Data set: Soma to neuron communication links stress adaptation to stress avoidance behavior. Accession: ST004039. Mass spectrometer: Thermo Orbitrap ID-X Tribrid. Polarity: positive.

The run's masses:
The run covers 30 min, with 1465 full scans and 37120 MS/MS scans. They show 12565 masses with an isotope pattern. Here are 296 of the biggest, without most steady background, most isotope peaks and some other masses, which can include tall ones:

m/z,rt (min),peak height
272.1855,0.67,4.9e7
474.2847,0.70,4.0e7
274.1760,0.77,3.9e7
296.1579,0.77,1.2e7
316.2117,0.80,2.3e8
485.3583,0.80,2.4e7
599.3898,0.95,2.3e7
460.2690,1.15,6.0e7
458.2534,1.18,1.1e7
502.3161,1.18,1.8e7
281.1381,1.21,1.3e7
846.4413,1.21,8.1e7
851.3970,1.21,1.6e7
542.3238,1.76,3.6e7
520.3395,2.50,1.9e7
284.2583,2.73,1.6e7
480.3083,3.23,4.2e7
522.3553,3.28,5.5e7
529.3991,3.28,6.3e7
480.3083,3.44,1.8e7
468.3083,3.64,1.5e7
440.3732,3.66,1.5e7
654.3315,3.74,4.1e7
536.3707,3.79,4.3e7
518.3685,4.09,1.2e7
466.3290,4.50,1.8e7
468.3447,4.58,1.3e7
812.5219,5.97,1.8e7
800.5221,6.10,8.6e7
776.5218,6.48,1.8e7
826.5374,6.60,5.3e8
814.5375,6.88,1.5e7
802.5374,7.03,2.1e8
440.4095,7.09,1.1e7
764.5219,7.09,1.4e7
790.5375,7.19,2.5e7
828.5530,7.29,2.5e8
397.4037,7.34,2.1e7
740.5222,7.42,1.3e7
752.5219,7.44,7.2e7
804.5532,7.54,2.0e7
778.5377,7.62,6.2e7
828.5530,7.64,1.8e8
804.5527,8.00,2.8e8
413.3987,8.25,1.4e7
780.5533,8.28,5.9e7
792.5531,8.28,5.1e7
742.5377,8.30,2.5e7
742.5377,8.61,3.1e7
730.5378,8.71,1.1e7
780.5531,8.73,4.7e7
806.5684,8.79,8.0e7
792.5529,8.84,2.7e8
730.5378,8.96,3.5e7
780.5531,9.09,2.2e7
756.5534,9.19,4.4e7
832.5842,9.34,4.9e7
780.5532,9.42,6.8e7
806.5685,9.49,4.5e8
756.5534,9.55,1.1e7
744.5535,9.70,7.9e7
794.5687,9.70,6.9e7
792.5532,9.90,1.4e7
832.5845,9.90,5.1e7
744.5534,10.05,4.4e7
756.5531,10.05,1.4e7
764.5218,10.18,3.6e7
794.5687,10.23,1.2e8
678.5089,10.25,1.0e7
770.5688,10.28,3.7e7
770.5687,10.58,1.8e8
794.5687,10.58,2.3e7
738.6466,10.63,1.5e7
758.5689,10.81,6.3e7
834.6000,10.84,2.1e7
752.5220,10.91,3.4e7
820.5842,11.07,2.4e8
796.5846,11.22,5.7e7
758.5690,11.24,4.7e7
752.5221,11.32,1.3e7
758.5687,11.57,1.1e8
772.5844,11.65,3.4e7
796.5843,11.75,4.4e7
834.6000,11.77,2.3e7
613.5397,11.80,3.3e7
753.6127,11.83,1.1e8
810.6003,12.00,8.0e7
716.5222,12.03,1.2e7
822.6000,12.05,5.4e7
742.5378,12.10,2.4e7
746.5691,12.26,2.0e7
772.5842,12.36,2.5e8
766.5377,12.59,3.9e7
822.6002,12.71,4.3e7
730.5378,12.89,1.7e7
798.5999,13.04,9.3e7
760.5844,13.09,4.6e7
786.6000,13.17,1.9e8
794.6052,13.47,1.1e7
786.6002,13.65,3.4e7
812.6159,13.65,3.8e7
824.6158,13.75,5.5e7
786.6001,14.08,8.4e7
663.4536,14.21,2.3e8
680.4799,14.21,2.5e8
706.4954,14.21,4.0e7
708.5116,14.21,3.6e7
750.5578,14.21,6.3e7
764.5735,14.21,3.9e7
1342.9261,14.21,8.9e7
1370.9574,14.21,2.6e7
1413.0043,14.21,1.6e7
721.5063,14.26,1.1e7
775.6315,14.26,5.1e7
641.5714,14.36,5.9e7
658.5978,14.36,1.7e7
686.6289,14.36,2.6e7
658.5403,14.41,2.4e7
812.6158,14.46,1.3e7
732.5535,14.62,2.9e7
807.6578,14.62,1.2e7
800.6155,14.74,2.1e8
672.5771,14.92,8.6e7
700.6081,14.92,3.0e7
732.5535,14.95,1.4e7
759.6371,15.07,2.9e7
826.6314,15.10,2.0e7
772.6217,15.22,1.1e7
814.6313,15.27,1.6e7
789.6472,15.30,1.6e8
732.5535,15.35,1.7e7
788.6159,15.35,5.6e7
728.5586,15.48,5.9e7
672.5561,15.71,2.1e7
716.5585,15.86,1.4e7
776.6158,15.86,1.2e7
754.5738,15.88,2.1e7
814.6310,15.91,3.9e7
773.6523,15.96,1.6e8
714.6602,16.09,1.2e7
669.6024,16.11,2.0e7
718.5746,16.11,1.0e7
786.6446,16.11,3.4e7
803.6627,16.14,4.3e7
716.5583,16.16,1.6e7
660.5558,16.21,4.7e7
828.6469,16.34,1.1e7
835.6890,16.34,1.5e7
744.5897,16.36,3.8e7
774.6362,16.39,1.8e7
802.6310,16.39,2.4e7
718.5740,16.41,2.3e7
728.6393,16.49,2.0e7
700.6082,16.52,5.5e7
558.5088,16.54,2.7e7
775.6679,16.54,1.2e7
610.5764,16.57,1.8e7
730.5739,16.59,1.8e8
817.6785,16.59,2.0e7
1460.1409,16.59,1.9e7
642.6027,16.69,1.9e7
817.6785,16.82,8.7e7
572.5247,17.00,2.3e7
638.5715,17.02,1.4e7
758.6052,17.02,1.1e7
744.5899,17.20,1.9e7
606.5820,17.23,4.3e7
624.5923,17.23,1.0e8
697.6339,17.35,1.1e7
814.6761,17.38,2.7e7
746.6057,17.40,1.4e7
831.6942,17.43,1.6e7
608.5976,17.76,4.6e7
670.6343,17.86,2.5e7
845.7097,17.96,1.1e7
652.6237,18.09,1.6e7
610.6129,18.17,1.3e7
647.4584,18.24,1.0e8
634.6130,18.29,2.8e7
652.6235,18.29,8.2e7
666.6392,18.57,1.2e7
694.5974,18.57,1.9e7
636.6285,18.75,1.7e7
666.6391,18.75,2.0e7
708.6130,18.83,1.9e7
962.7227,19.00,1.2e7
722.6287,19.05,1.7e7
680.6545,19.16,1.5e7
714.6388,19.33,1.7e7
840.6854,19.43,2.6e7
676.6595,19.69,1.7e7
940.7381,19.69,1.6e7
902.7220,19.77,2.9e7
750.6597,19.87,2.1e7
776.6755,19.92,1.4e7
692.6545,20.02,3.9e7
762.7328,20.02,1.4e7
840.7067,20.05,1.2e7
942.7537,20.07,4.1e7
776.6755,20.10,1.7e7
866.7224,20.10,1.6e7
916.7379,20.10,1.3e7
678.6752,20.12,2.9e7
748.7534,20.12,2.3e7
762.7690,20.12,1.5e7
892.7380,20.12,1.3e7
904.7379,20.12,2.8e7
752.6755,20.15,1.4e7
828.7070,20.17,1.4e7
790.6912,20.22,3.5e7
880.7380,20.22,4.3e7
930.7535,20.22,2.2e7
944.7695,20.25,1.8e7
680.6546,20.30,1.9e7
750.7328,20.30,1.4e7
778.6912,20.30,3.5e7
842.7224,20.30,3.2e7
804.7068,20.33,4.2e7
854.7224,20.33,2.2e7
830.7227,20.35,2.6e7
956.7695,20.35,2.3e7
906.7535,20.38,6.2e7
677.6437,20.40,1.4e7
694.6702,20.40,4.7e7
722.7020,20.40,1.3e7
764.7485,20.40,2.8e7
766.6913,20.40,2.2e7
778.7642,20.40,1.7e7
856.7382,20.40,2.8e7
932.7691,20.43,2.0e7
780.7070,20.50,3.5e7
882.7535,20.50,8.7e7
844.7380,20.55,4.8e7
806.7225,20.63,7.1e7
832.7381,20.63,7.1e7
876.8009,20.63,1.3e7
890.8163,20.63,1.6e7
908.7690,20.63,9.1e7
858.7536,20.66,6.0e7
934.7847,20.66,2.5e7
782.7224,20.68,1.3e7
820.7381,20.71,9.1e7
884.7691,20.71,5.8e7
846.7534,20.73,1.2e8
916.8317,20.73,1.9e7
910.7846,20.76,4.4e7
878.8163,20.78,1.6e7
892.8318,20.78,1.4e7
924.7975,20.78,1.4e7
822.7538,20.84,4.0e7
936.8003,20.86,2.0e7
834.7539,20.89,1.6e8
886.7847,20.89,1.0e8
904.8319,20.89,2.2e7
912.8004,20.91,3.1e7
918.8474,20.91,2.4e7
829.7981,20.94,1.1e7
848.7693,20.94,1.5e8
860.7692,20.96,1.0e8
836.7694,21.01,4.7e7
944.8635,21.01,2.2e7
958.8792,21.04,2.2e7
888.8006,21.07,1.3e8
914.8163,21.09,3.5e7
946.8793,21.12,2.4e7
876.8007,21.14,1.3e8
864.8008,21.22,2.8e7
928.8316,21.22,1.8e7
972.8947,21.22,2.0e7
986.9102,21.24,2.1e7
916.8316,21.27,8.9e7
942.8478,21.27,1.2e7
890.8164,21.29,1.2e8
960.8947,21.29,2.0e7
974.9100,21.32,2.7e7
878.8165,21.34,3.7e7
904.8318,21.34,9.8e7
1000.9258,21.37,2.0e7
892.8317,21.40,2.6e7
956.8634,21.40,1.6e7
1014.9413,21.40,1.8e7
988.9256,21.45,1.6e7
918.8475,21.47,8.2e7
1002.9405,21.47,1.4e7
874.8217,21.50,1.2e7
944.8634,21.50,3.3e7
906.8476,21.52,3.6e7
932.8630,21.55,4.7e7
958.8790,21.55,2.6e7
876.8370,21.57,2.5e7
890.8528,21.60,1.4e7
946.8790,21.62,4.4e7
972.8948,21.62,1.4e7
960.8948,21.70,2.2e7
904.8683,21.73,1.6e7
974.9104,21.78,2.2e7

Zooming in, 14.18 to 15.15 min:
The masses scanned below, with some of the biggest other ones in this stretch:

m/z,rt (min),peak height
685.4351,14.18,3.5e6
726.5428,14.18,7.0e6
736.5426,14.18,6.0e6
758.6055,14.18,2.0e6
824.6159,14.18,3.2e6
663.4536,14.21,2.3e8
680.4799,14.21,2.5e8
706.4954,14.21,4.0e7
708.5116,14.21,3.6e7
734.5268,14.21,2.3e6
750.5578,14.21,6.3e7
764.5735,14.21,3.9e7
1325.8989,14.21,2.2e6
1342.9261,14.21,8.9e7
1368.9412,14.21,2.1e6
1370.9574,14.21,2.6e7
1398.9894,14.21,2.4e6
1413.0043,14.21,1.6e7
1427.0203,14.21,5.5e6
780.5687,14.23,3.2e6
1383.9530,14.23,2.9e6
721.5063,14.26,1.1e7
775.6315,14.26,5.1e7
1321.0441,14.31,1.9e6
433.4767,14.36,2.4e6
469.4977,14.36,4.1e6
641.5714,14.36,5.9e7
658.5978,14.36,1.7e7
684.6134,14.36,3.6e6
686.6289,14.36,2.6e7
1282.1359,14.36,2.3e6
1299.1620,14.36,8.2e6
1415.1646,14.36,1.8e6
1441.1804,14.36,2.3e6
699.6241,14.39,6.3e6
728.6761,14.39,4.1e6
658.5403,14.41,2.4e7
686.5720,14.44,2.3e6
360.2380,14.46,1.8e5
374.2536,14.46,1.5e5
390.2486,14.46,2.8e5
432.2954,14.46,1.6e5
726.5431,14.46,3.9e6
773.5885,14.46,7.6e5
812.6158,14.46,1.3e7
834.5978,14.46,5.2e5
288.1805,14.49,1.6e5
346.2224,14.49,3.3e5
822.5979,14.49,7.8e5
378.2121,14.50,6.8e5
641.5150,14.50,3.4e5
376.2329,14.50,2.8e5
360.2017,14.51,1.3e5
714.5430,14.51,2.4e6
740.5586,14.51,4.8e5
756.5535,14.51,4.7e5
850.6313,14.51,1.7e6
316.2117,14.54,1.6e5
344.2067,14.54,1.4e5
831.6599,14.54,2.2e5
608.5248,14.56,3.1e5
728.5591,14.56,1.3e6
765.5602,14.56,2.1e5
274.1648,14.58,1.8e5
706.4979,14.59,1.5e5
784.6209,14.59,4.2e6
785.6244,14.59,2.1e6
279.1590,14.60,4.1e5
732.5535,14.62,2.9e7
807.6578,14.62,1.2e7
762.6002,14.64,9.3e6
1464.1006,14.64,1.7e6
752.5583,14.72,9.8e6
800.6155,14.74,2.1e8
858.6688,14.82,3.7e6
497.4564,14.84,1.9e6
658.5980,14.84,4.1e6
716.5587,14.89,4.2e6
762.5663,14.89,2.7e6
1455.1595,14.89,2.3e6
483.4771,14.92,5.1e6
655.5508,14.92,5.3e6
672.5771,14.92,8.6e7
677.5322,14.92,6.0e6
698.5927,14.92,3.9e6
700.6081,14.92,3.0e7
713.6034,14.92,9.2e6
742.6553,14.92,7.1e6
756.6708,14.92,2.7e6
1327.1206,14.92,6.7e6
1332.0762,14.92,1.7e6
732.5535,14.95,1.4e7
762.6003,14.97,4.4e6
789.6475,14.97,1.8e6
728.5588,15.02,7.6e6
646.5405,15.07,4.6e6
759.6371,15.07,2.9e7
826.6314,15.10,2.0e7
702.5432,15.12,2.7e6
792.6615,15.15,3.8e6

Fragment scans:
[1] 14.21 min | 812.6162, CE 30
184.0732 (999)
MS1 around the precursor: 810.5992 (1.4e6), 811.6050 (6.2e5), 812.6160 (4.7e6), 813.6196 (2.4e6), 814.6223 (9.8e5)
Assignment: Lipid PC 38:3 (C46H86NO8P, [M+H]+); chains and positions are not fixed.
Assigned peaks: 184.0732: C5H15NO4P+

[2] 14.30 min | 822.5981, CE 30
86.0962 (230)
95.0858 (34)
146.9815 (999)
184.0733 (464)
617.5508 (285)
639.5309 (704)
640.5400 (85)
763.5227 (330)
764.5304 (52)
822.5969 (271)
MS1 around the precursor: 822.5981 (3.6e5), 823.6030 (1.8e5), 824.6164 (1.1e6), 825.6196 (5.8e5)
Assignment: Ion formula probably C45H86NNaO8P+.
Assigned peaks: 822.5969: C45H86NNaO8P+ precursor; 763.5227: C42H77NaO8P+ (C3H9N lost); 146.9815: C2H5NaO4P+; 86.0962: C5H12N+

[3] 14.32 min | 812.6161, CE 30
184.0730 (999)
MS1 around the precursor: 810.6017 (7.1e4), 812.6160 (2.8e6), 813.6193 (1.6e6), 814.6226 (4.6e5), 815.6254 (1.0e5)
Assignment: Lipid PC 38:3 (C46H86NO8P, [M+H]+); chains and positions are not fixed.
Assigned peaks: 184.0730: C5H15NO4P+

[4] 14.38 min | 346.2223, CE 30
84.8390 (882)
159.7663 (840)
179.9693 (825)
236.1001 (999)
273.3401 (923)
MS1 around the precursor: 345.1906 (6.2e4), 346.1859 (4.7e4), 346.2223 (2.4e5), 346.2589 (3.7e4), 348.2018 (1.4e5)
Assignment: Ion formula probably C17H32NO6+. This scan alone may not settle the call. Much of the strong signal is not assigned to this ion.

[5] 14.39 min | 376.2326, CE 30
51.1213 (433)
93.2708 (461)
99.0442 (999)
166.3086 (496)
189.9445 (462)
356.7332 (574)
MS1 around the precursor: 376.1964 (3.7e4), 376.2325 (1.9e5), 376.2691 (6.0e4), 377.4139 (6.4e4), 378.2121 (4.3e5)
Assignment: Ion formula probably C18H34NO7+. Much of the strong signal is not assigned to this ion.

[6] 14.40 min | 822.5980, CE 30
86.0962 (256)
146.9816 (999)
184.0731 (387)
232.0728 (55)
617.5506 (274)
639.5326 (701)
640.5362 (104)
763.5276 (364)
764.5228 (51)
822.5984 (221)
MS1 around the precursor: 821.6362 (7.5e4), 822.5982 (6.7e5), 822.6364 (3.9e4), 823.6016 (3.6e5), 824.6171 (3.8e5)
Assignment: Ion formula probably C45H86NNaO8P+.
Assigned peaks: 822.5984: C45H86NNaO8P+ precursor; 617.5506: C40H73O4+; 146.9816: C2H5NaO4P+; 86.0962: C5H12N+

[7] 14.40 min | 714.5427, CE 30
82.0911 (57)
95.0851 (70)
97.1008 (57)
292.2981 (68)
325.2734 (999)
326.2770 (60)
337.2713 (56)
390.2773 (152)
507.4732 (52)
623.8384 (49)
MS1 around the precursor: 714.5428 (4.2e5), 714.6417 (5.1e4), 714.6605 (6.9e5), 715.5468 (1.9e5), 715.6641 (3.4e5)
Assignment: Composition C40H77NO7P+; not identified further. Class: Glycerophospholipids.
Assigned peaks: 390.2773: C27H36NO+; 325.2734: C20H37O3+; 97.1008: C7H13+; 95.0851: C7H11+

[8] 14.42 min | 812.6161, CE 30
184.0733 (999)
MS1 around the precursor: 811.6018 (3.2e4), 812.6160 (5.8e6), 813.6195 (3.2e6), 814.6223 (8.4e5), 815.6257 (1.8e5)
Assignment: Lipid PC 38:3 (C46H86NO8P, [M+H]+); chains and positions are not fixed.
Assigned peaks: 184.0733: C5H15NO4P+

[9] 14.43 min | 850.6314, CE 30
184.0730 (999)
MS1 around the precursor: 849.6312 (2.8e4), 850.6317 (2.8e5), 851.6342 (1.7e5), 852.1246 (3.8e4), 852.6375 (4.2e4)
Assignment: Ion C49H89NO8P+, likely [M+H]+ of C49H88NO8P; structure open. Class: Glycerophospholipids.
Assigned peaks: 184.0730: C5H15NO4P+

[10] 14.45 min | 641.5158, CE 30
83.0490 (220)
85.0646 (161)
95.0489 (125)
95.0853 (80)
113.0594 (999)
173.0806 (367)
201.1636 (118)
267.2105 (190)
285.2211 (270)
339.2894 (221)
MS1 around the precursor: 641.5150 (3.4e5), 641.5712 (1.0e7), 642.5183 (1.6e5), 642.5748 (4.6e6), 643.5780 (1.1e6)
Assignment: Ion formula probably C41H69O5+. The spectrum may be mixed.
Assigned peaks: 339.2894: C21H39O3+; 285.2211: C20H29O+; 267.2105: C20H27+; 201.1636: C15H21+; 173.0806: C8H13O4+; 113.0594: C6H9O2+; 95.0853: C7H11+; 95.0489: C6H7O+; 85.0646: C5H9O+; 83.0490: C5H7O+

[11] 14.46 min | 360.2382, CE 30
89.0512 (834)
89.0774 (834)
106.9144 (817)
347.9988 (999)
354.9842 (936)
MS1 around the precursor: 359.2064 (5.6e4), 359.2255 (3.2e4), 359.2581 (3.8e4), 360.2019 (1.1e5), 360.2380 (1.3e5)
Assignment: Ion formula probably C18H34NO6+. This ion alone may not settle the call. Much of the strong signal is not assigned to this ion. The spectrum may be mixed.

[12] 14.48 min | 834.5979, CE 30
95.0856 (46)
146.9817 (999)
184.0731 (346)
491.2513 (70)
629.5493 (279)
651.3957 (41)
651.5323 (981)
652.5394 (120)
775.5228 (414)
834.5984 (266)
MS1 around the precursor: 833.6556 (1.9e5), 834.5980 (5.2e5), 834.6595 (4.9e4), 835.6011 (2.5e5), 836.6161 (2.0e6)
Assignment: Ion formula probably C46H86NNaO8P+. Class: Glycerophospholipids.
Assigned peaks: 834.5984: C46H86NNaO8P+ precursor; 775.5228: C43H77NaO8P+ (C3H9N lost); 629.5493: C41H73O4+; 491.2513: C25H41NaO6P+; 146.9817: C2H5NaO4P+; 95.0856: C7H11+

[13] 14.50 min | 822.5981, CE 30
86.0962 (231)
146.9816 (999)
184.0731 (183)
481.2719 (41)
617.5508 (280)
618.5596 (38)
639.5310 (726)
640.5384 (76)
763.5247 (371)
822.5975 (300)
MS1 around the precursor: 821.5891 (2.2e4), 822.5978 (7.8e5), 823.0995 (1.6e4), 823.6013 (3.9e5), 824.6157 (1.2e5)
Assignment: Ion formula probably C45H86NNaO8P+.
Assigned peaks: 822.5975: C45H86NNaO8P+ precursor; 763.5247: C42H77NaO8P+ (C3H9N lost); 640.5384: C36H76NNaO4P+; 146.9816: C2H5NaO4P+; 86.0962: C5H12N+

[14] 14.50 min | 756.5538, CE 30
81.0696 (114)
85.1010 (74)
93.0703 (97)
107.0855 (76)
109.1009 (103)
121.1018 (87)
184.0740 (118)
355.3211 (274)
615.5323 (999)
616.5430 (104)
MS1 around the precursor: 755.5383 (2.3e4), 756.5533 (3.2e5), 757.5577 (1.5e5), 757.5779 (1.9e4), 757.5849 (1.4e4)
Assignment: Composition C42H79NO8P+; not identified further. Class: Glycerophospholipids.
Assigned peaks: 616.5430: C36H75NO4P+; 615.5323: C40H71O4+; 121.1018: C9H13+; 109.1009: C8H13+; 107.0855: C8H11+; 93.0703: C7H9+; 85.1010: C6H13+; 81.0696: C6H9+

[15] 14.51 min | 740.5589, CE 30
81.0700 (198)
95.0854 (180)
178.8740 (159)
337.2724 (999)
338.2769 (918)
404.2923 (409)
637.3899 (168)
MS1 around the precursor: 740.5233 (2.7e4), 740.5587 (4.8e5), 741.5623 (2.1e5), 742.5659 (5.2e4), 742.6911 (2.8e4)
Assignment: Composition C42H79NO7P+; not identified further. Class: Glycerophospholipids.
Assigned peaks: 404.2923: C21H43NO4P+; 337.2724: C21H37O3+; 95.0854: C7H11+; 81.0700: C6H9+

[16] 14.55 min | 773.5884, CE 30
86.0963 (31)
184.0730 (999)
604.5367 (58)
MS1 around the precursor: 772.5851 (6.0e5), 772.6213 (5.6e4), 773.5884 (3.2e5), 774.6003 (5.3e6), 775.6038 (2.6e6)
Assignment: Lipid PE 38:2 (C43H82NO8P, [M+H]+); chains and positions are not fixed. What was isolated is the M+1 isotope of that ion.

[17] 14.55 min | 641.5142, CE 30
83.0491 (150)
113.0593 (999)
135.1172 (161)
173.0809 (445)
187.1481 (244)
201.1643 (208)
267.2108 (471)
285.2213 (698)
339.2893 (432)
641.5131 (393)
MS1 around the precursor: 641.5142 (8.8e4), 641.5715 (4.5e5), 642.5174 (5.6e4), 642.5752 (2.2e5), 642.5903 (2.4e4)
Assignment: Ion formula probably C41H69O5+. The spectrum may be mixed.
Assigned peaks: 641.5131: C41H69O5+ precursor; 339.2893: C21H39O3+; 285.2213: C20H29O+; 267.2108: C20H27+; 201.1643: C15H21+; 187.1481: C14H19+; 173.0809: C8H13O4+; 135.1172: C10H15+; 113.0593: C6H9O2+; 83.0491: C5H7O+

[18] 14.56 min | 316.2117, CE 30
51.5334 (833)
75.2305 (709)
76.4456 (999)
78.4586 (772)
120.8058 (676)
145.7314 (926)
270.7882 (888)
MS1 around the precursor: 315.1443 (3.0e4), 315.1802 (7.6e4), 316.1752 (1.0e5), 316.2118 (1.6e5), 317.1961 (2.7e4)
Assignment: Ion formula probably C16H30NO5+. This scan alone may not settle the call. Much of the strong signal is not assigned to this ion.

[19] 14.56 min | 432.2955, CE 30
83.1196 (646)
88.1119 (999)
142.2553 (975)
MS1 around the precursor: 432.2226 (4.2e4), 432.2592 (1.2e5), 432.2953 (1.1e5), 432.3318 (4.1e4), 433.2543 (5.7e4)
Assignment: Ion formula probably C22H42NO7+. This scan alone may not settle the call. Much of the strong signal is not assigned to this ion. The spectrum may be mixed.

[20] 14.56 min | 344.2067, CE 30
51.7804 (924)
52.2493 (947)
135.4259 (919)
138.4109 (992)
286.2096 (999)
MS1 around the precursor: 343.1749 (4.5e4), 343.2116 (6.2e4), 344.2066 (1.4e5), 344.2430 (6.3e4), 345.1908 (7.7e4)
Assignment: Ion formula probably C17H30NO6+. This ion alone may not settle the call. Much of the strong signal is not assigned to this ion.

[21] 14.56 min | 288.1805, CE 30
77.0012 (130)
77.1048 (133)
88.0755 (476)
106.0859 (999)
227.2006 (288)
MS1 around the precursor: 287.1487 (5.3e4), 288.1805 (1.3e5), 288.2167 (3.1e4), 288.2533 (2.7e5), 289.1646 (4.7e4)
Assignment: Composition C14H26NO5+; not identified further. This scan alone may not settle the call. The spectrum may be mixed.
Assigned peaks: 106.0859: C4H12NO2+; 88.0755: C4H10NO+

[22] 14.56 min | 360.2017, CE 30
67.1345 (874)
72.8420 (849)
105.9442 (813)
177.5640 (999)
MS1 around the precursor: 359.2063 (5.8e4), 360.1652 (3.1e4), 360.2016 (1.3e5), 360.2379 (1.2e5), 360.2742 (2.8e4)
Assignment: Ion formula probably C17H30NO7+. This ion alone may not settle the call. Much of the strong signal is not assigned to this ion. The spectrum may be mixed.

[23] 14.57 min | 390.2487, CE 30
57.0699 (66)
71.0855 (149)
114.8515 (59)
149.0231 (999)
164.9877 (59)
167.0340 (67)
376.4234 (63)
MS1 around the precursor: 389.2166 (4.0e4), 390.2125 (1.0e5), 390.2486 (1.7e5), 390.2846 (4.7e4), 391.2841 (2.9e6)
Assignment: By mass alone: 71.0855 C5H11+, 57.0699 C4H9+.

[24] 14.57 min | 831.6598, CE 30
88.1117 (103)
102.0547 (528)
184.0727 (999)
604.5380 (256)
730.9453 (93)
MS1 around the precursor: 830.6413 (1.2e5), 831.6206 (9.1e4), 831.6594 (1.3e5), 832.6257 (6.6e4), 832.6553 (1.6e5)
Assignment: By mass alone: 102.0547 C4H8NO2+, 88.1117 C5H14N+.

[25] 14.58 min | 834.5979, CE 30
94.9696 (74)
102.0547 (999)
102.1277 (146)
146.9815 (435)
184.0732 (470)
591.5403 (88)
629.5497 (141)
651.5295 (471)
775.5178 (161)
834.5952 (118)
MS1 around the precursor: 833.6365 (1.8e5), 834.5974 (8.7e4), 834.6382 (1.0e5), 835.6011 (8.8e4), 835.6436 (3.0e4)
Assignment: Likely the lipid PC 38:3 (C46H86NO8P, [M+Na]+). This ion alone may not settle the call. The spectrum may be mixed.
Assigned peaks: 834.5952: C46H86NNaO8P+ precursor; 629.5497: C41H73O4+; 146.9815: C2H5NaO4P+; 102.1277: C6H16N+; 102.0547: C4H8NO2+

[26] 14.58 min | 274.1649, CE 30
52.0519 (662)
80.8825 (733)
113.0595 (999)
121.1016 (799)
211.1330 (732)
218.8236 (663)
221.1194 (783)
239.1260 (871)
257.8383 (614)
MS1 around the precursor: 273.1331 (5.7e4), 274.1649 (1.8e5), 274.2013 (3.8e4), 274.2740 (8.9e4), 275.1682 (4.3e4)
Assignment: Ion formula probably C13H24NO5+.

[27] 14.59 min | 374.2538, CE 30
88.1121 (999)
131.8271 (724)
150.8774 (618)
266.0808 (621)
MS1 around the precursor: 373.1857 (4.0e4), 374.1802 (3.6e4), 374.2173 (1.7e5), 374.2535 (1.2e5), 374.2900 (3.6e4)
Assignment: Ion formula probably C19H36NO6+. This scan alone may not settle the call. Much of the strong signal is not assigned to this ion. The spectrum may be mixed.

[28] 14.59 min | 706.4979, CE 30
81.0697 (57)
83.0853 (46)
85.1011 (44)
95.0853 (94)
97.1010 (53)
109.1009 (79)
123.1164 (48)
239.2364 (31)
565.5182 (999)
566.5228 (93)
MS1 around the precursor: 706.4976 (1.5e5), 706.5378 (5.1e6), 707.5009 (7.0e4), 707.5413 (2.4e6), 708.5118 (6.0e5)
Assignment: By mass alone: 109.1009 C8H13+, 97.1010 C7H13+, 95.0853 C7H11+, 81.0697 C6H9+. The spectrum may be mixed.

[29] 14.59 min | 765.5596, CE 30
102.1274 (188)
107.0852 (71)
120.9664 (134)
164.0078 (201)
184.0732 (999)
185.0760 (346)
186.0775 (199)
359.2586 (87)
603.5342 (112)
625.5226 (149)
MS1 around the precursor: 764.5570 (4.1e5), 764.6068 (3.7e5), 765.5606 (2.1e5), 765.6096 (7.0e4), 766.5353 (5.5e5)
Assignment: By mass alone: 107.0852 C8H11+, 102.1274 C6H16N+.

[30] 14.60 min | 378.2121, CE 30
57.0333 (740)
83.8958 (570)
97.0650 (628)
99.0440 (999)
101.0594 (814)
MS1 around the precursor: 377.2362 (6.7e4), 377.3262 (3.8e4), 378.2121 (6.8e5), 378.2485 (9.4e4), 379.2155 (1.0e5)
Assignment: Ion formula probably C17H32NO8+.
Assigned peaks: 101.0594: C5H9O2+; 99.0440: C5H7O2+; 97.0650: C6H9O+; 57.0333: C3H5O+

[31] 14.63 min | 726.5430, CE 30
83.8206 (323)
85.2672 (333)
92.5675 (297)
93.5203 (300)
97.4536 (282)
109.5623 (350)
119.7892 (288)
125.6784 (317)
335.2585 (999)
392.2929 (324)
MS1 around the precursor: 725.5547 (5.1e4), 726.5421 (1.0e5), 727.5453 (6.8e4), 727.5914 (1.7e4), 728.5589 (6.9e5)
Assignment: Composition C41H77NO7P+; not identified further. Much of the strong signal is not assigned to this ion.

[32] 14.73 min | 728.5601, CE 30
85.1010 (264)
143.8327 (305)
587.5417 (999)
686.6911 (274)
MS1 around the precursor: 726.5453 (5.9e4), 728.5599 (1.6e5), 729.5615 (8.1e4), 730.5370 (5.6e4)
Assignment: Composition C41H79NO7P+; not identified further. This scan alone may not settle the call.

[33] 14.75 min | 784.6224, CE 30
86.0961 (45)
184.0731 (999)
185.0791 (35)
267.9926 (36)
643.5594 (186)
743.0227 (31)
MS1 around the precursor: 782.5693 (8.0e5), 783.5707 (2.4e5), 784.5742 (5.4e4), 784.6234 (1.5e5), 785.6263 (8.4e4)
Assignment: Composition C45H87NO7P+; not identified further. Class: Glycerophospholipids.
Assigned peaks: 184.0731: C5H15NO4P+; 86.0961: C5H12N+

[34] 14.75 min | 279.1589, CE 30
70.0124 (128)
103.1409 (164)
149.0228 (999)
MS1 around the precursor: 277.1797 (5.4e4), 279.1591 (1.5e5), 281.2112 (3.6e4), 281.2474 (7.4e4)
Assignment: Ion C16H23O4+, likely [M+H]+ of C16H22O4; structure open. Class: Benzene and substituted derivatives.
Assigned peaks: 149.0228: C8H5O3+

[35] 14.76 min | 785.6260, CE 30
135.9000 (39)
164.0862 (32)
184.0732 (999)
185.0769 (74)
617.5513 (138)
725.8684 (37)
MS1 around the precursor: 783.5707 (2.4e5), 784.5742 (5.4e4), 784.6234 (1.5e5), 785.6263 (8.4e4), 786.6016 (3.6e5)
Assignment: Ion formula probably C45H87NO7P+.

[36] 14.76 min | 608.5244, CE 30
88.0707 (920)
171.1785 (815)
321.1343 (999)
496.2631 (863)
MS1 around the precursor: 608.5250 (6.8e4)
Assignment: Ion formula probably C37H70NO5+. Much of the strong signal is not assigned to this ion.

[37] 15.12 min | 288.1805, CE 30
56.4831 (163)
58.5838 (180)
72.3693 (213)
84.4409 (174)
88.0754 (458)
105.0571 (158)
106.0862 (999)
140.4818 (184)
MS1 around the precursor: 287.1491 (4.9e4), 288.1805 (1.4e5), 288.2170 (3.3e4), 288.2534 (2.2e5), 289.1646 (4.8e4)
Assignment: Composition C14H26NO5+; not identified further. The spectrum may be mixed.
Assigned peaks: 106.0862: C4H12NO2+; 105.0571: C7H7N+•; 88.0754: C4H10NO+

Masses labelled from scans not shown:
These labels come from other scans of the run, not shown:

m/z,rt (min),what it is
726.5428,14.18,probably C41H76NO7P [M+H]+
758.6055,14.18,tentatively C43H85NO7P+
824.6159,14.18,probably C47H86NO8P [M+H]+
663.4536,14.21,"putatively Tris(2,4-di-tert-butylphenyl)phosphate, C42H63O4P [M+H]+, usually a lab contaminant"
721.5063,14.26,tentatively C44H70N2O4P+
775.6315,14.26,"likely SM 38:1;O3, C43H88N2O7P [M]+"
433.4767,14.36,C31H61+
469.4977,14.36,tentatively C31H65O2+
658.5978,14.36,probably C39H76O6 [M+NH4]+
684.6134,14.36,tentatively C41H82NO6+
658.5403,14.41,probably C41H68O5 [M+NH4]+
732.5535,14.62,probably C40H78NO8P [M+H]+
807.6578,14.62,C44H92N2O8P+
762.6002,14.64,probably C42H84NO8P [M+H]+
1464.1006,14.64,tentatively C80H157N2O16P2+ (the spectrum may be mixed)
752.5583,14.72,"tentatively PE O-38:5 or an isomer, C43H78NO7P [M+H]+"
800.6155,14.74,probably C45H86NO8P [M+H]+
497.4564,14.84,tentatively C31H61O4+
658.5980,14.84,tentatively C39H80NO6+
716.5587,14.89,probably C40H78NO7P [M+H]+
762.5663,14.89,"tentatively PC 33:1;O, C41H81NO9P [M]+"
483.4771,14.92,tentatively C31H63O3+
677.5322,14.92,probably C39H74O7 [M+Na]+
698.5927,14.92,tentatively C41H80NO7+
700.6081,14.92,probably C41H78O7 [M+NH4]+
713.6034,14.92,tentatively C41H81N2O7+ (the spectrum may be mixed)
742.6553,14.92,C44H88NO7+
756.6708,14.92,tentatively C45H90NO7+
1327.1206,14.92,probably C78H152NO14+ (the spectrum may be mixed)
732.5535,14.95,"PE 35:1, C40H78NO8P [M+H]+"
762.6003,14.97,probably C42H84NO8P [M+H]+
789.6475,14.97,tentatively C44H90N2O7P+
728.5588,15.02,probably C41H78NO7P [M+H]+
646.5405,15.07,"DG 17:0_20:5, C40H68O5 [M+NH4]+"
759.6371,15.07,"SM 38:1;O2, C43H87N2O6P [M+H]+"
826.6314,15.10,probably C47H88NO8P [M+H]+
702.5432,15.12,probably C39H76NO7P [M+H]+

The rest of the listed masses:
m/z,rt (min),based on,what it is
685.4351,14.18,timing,"probably [M+Na]+ of the molecule that gives 663.4536 (putatively Tris(2,4-di-tert-butylphenyl)phosphate), usually a lab contaminant"
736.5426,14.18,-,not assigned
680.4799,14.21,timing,"probably [M+NH4]+ of the molecule that gives 663.4536 (putatively Tris(2,4-di-tert-butylphenyl)phosphate), usually a lab contaminant"
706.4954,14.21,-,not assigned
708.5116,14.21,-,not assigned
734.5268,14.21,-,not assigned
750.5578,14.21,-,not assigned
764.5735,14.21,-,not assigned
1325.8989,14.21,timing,"probably [2M+H]+ of the molecule that gives 663.4536 (putatively Tris(2,4-di-tert-butylphenyl)phosphate), usually a lab contaminant"
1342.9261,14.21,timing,"probably [2M+NH4]+ of the molecule that gives 663.4536 (putatively Tris(2,4-di-tert-butylphenyl)phosphate), usually a lab contaminant"
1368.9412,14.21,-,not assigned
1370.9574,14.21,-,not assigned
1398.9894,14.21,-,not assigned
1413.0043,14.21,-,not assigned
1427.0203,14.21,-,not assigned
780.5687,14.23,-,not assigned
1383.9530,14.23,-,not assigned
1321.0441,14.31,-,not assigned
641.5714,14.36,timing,probably [M+H]+ of the molecule that gives 658.5978 (C39H76O6)
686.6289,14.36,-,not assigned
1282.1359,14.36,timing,probably [2M+H]+ of the molecule that gives 658.5978 (C39H76O6)
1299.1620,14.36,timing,probably [2M+NH4]+ of the molecule that gives 658.5978 (C39H76O6)
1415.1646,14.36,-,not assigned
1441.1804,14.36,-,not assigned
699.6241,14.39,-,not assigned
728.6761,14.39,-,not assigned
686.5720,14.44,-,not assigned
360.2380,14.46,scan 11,tentatively C18H34NO6+ (the spectrum may be mixed)
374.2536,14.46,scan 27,tentatively C19H36NO6+ (the spectrum may be mixed)
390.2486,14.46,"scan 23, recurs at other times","not assigned (perhaps background, or a peak's tail)"
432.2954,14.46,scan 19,tentatively C22H42NO7+ (the spectrum may be mixed)
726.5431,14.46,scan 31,probably C41H77NO7P+ (the spectrum may be mixed)
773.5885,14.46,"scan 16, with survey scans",probably an isotope peak of 772.5854
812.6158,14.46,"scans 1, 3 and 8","PC 38:3, C46H86NO8P [M+H]+"
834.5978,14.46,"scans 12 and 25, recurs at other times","likely PC 38:3, C46H86NO8P [M+Na]+ (the spectrum may be mixed) (perhaps background, or a peak's tail)"
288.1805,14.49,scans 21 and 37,probably C14H26NO5+ (the spectrum may be mixed)
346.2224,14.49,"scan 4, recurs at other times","tentatively C17H32NO6+ (the spectrum may be mixed) (perhaps background, or a peak's tail)"
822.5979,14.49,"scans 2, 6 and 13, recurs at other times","tentatively C45H86NNaO8P+ (perhaps background, or a peak's tail)"
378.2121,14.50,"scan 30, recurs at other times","tentatively C17H32NO8+ (perhaps background, or a peak's tail)"
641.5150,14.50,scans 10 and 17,tentatively C41H69O5+ (the spectrum may be mixed)
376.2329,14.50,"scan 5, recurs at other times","tentatively C18H34NO7+ (the spectrum may be mixed) (perhaps background, or a peak's tail)"
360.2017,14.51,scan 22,tentatively C17H30NO7+ (the spectrum may be mixed)
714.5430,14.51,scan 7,C40H77NO7P+
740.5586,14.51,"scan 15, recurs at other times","C42H79NO7P+ (perhaps background, or a peak's tail)"
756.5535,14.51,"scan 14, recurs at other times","C42H79NO8P+ (perhaps background, or a peak's tail)"
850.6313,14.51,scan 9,probably C49H88NO8P [M+H]+
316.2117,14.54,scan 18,tentatively C16H30NO5+ (the spectrum may be mixed)
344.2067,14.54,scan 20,tentatively C17H30NO6+ (the spectrum may be mixed)
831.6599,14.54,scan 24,not assigned
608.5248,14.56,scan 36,tentatively C37H70NO5+ (the spectrum may be mixed)
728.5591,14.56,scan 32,probably C41H79NO7P+
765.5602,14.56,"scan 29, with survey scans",probably an isotope peak of 764.5567
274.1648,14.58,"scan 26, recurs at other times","tentatively C13H24NO5+ (perhaps background, or a peak's tail)"
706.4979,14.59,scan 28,not assigned
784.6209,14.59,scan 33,C45H87NO7P+
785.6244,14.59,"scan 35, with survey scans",probably an isotope peak of 784.6209
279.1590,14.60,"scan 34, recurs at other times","probably C16H22O4 [M+H]+ (perhaps background, or a peak's tail)"
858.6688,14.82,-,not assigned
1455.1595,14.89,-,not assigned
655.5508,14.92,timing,probably [M+H]+ of the molecule that gives 677.5322 (C39H74O7)
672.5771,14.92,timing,probably [M+NH4]+ of the molecule that gives 677.5322 (C39H74O7)
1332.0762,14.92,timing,probably [2M+Na]+ of the molecule that gives 677.5322 (C39H74O7)
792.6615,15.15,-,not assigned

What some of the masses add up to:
- At 14.21 min, 5 masses probably come from one molecule, putatively Tris(2,4-di-tert-butylphenyl)phosphate (C42H63O4P), usually a lab contaminant: 663.4536 [M+H]+, 685.4351 [M+Na]+, 680.4799 [M+NH4]+, 1325.8989 [2M+H]+ and 1342.9261 [2M+NH4]+.
- At 14.36 min, 4 masses probably come from one molecule, C39H76O6: 658.5978 [M+NH4]+, 641.5714 [M+H]+, 1282.1359 [2M+H]+ and 1299.1620 [2M+NH4]+.
- At 14.92 min, 4 masses probably come from one molecule, C39H74O7: 677.5322 [M+Na]+, 655.5508 [M+H]+, 672.5771 [M+NH4]+ and 1332.0762 [2M+Na]+.